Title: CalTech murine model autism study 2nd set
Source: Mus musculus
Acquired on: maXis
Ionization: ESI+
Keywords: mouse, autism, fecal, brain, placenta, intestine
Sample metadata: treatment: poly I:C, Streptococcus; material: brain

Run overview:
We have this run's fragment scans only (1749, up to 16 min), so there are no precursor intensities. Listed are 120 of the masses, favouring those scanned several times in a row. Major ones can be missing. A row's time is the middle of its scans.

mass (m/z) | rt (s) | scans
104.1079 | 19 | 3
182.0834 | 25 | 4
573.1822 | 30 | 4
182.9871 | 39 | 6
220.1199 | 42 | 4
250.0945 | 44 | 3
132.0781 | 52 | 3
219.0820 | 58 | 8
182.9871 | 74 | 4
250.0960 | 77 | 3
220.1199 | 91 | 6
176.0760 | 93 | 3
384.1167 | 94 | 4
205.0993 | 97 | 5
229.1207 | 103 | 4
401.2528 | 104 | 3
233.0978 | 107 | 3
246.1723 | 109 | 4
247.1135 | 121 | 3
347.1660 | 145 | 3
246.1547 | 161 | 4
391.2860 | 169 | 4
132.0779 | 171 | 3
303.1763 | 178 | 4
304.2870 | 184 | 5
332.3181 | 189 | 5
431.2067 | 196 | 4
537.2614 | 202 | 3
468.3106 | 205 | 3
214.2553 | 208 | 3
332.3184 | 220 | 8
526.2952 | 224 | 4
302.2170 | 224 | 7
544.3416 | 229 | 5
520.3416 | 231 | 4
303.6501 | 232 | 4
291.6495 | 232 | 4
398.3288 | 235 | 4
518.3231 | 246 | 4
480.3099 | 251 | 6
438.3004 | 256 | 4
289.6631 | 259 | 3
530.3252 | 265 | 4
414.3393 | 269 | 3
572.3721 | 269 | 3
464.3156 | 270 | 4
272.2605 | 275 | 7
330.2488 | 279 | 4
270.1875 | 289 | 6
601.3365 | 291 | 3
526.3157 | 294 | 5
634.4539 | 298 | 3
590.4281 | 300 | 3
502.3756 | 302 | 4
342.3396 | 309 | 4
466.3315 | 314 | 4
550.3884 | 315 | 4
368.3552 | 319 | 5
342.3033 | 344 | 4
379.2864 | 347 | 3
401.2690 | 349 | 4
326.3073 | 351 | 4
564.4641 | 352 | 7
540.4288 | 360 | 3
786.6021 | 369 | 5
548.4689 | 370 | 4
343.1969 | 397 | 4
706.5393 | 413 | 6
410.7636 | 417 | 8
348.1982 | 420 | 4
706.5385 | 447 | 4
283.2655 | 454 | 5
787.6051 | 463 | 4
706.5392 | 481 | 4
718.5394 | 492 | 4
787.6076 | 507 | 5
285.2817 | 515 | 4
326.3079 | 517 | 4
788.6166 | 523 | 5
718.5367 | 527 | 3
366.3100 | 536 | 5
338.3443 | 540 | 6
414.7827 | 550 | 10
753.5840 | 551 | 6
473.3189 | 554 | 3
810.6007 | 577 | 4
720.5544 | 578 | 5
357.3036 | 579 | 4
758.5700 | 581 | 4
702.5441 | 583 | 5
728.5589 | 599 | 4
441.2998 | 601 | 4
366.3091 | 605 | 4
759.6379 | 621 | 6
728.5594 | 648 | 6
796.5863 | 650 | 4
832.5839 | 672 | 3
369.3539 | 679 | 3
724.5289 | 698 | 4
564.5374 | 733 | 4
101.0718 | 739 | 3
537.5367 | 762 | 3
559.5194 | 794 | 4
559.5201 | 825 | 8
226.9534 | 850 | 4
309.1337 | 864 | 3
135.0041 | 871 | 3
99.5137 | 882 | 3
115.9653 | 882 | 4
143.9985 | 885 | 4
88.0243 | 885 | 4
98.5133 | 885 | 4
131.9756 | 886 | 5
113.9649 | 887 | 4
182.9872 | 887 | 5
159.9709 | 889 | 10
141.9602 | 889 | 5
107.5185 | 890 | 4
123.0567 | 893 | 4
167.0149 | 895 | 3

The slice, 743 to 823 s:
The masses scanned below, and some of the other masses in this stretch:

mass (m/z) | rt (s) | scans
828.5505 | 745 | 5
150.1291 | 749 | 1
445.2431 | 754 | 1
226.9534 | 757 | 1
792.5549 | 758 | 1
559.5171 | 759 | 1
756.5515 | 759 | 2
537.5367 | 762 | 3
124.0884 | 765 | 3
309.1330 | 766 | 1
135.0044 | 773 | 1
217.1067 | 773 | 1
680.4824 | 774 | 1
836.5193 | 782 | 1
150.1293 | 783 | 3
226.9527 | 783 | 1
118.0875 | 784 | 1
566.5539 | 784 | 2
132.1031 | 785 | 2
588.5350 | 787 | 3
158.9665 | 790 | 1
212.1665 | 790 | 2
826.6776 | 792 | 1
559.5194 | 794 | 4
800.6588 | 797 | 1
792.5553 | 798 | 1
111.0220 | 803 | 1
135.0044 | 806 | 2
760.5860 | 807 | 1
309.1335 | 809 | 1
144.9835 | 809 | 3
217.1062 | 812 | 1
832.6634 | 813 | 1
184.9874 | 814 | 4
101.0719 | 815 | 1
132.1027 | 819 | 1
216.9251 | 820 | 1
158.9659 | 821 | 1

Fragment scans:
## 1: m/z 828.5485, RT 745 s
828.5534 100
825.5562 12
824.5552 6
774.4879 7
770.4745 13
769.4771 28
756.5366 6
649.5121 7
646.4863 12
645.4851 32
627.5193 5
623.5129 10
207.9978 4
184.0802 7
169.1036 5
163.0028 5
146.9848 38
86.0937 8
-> Tentative composition C46H80NNaO8P+. This scan alone may not settle the call. (p = 0.66).
Annotated peaks: 146.9848 C4H4O4P+ | 169.1036 C13H13+ | 770.4745 C42H70NNaO8P+ loss of C4H10 | 828.5534 C46H80NNaO8P+ precursor

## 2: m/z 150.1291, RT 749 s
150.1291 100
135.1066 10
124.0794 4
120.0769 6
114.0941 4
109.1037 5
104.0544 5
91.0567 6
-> Tentative composition C10H16N+. This scan alone may not settle the call.

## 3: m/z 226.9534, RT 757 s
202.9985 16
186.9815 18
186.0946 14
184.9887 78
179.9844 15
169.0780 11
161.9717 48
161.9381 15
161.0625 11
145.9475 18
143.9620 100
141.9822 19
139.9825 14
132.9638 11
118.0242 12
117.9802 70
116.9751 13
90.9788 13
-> Reads as salt cluster ion. (p = 0.80)

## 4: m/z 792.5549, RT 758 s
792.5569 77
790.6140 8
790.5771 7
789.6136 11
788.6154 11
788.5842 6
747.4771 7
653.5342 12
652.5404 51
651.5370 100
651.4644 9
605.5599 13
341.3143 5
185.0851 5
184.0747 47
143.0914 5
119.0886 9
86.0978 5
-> Tentative composition C45H79NO8P+. (p = 0.89). Likely class: Glycerophospholipids.
Annotated peaks: 86.0978 C5H12N+ | 184.0747 C5H15NO4P+ | 653.5342 C39H74O5P+ loss of C6H5NO3 | 792.5569 C45H79NO8P+ precursor

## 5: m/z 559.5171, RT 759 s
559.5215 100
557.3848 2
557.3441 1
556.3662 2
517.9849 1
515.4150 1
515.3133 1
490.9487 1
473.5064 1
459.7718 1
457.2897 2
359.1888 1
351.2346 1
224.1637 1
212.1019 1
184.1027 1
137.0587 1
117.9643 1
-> Composition C34H68N2NaO2+; not identified further. This ion alone may not settle the call.

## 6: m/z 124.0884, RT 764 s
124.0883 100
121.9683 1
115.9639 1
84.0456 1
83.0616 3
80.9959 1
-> Tentative composition C6H10N3+. This scan alone may not settle the call.

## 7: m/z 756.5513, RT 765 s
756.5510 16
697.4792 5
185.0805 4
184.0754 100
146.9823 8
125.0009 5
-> Tentative composition C42H79NO8P+. This scan alone may not settle the call. (p = 0.51).
Annotated peaks: 125.0009 C2H6O4P+ | 184.0754 C5H15NO4P+

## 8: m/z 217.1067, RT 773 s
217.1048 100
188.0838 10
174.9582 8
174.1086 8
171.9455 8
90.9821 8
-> Reads as inorganic or metal-containing ion. This scan alone may not settle the call. (p = 0.60)

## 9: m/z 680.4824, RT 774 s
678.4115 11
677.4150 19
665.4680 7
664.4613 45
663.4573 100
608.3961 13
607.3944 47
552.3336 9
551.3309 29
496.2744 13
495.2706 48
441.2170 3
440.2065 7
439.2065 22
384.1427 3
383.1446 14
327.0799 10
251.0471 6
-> [M+NH4]+ of C42H63O4P; probably Tris(2,4-di-tert-butylphenyl)phosphate, CC(C)(C)c1ccc(OP(=O)(Oc2ccc(C(C)(C)C)cc2C(C)(C)C)Oc2ccc(C(C)(C)C)cc2C(C)(C)C)c(C(C)(C)C)c1 or a near isomer. (p = 0.83). Likely class: Organic phosphoric acids and derivatives.
Ranked candidates for C42H63O4P [M+NH4]+: Tris(2,4-di-tert-butylphenyl)phosphate, CC(C)(C)c1ccc(OP(=O)(Oc2ccc(C(C)(C)C)cc2C(C)(C)C)Oc2ccc(C(C)(C)C)cc2C(C)(C)C)c(C(C)(C)C)c1: 0.39 | something else: 0.61
Annotated peaks: 251.0471 C12H12O4P+ | 327.0799 C18H16O4P+ | 383.1446 C22H24O4P+ | 439.2065 C26H32O4P+ | 495.2706 C30H40O4P+ loss of C12H27N | 551.3309 C34H48O4P+ loss of C8H19N | 607.3944 C38H56O4P+ loss of C4H11N | 663.4573 C42H64O4P+ loss of NH3

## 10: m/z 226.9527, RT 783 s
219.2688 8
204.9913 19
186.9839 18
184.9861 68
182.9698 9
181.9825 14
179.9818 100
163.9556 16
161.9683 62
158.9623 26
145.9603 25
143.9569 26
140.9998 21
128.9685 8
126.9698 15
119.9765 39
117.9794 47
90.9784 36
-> Reads as salt cluster ion. (p = 0.80)

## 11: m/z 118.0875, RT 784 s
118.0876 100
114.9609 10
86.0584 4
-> Tentative composition C5H12NO2+. This scan alone may not settle the call.

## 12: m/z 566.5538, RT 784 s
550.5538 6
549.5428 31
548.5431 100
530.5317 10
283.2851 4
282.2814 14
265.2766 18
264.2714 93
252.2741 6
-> Cer 18:1;O2/18:0, C36H71NO3, [M+H]+; ceramide by its class-specific fragments.
Annotated peaks: 264.2714 C18H34N+ | 282.2814 C18H36NO+ | 530.5317 C36H68NO+ loss of 2 H2O | 548.5431 C36H70NO2+ loss of H2O

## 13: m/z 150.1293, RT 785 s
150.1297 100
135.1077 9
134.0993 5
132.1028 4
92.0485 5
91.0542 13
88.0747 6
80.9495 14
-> Tentative composition C10H16N+. This scan alone may not settle the call.

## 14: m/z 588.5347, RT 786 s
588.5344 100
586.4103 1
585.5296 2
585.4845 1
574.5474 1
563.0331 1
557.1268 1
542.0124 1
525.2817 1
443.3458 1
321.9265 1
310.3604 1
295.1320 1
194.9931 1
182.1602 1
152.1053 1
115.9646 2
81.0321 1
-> Elutes with scan 12, and the two masses fit one molecule, C36H71NO3, as [M+H]+ there and [M+Na]+ here. The ion is then C36H71NNaO3+.

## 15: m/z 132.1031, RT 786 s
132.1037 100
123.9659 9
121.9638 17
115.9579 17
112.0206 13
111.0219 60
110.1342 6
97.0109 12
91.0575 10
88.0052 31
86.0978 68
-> Ion C6H14NO2+, likely [M+H]+ of C6H13NO2; structure open.

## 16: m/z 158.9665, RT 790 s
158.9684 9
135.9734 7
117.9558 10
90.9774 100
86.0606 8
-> Reads as salt cluster ion. (p = 0.80)

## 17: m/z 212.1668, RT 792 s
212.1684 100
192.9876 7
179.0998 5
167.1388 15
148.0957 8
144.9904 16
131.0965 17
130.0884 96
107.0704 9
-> Fragments with one fitting formula: 130.0884 C6H12NO2+. Ranked ion formulas (unconfirmed): C12H22NO2+ 0.14.

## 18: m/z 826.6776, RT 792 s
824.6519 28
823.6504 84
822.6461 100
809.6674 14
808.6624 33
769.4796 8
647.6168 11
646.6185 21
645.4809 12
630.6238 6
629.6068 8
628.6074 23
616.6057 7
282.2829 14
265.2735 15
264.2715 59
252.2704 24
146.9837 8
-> Tentative composition C48H92NO9+.

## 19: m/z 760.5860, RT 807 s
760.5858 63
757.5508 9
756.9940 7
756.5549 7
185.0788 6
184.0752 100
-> Probably PC 34:1, C42H82NO8P, as [M+H]+. This scan alone may not settle the call. (p = 0.83).
Annotated peaks: 184.0752 C5H15NO4P+ | 760.5858 C42H83NO8P+ precursor

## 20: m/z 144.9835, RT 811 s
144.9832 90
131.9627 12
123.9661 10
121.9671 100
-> Tentative composition C5H2N2NaS+. This spectrum alone may not be enough to confirm it. Some main peaks are unassigned, so the spectrum may be mixed.

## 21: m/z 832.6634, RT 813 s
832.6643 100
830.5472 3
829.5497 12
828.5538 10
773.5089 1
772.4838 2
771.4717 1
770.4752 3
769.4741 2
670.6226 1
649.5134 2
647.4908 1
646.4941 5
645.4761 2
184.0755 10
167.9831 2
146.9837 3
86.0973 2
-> Fragments with one fitting formula: 86.0973 C5H12N+.

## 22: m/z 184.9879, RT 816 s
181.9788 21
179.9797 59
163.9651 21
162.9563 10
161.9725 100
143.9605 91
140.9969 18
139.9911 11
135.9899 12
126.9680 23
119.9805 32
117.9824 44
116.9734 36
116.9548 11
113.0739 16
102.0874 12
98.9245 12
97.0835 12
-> Reads as inorganic or metal-containing ion. (p = 0.80)

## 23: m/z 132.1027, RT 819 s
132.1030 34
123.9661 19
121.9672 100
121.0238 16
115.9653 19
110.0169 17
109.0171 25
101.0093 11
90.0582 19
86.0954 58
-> Composition C6H14NO2+; not identified further. This scan alone may not settle the call. Some main peaks are unassigned, so the spectrum may be mixed.

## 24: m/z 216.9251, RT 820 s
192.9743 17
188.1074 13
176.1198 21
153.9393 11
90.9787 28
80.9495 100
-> Reads as salt cluster ion (C2H2O4ClNa4+). (p = 0.97)

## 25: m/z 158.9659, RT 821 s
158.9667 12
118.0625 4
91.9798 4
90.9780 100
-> Reads as salt cluster ion. This scan alone may not settle the call. (p = 0.85)

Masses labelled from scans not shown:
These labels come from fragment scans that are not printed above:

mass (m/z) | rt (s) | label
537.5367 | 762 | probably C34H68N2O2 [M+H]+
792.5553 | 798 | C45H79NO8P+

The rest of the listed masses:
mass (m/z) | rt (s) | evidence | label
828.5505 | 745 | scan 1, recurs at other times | tentatively C46H80NNaO8P+ (perhaps background, or a peak's tail)
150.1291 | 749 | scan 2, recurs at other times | tentatively C10H16N+ (perhaps background, or a peak's tail)
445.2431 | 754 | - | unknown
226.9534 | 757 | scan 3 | probably a salt cluster ion
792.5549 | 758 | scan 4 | tentatively C45H79NO8P+
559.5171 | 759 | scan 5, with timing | probably [M+Na]+ of the molecule that gives 537.5367 (C34H68N2O2)
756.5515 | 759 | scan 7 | tentatively C42H79NO8P+
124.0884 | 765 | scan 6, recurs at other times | tentatively C6H10N3+ (perhaps background, or a peak's tail)
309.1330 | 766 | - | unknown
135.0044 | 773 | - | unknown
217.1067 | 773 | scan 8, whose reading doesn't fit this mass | unknown
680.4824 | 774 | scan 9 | likely Tris(2,4-di-tert-butylphenyl)phosphate or an isomer, C42H63O4P [M+NH4]+, usually a lab contaminant
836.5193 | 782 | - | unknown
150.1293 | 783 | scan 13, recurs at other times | tentatively C10H16N+ (perhaps background, or a peak's tail)
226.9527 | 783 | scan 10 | probably a salt cluster ion
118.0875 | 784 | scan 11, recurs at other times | tentatively C5H12NO2+ (perhaps background, or a peak's tail)
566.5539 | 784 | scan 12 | Cer 18:1;O2/18:0, C36H71NO3 [M+H]+
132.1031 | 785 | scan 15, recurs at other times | probably C6H13NO2 [M+H]+ (perhaps background, or a peak's tail)
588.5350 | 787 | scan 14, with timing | probably [M+Na]+ of the molecule that gives 566.5539 (Cer 18:1;O2/18:0)
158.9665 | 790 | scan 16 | probably a salt cluster ion
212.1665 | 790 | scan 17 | unknown
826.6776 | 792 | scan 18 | tentatively C48H92NO9+
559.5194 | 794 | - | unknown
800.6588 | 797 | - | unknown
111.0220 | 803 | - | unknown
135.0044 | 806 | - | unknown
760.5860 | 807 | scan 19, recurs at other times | likely PC 34:1, C42H82NO8P [M+H]+ (perhaps background, or a peak's tail)
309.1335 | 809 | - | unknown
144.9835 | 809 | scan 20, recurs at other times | tentatively C5H2N2NaS+ (the spectrum may be mixed) (perhaps background, or a peak's tail)
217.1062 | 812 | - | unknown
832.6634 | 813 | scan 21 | unknown
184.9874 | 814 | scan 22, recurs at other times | probably an inorganic or metal-containing ion (perhaps background, or a peak's tail)
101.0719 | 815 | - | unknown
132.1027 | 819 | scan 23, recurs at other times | probably C6H14NO2+ (the spectrum may be mixed) (perhaps background, or a peak's tail)
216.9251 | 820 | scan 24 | probably a salt cluster ion
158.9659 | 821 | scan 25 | probably a salt cluster ion

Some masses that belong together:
- At 762 s, 2 masses probably come from one molecule, C34H68N2O2: 537.5367 [M+H]+ and 559.5171 [M+Na]+.
- At 784 s, 2 masses probably come from one molecule, Cer 18:1;O2/18:0 (C36H71NO3): 566.5539 [M+H]+ and 588.5350 [M+Na]+.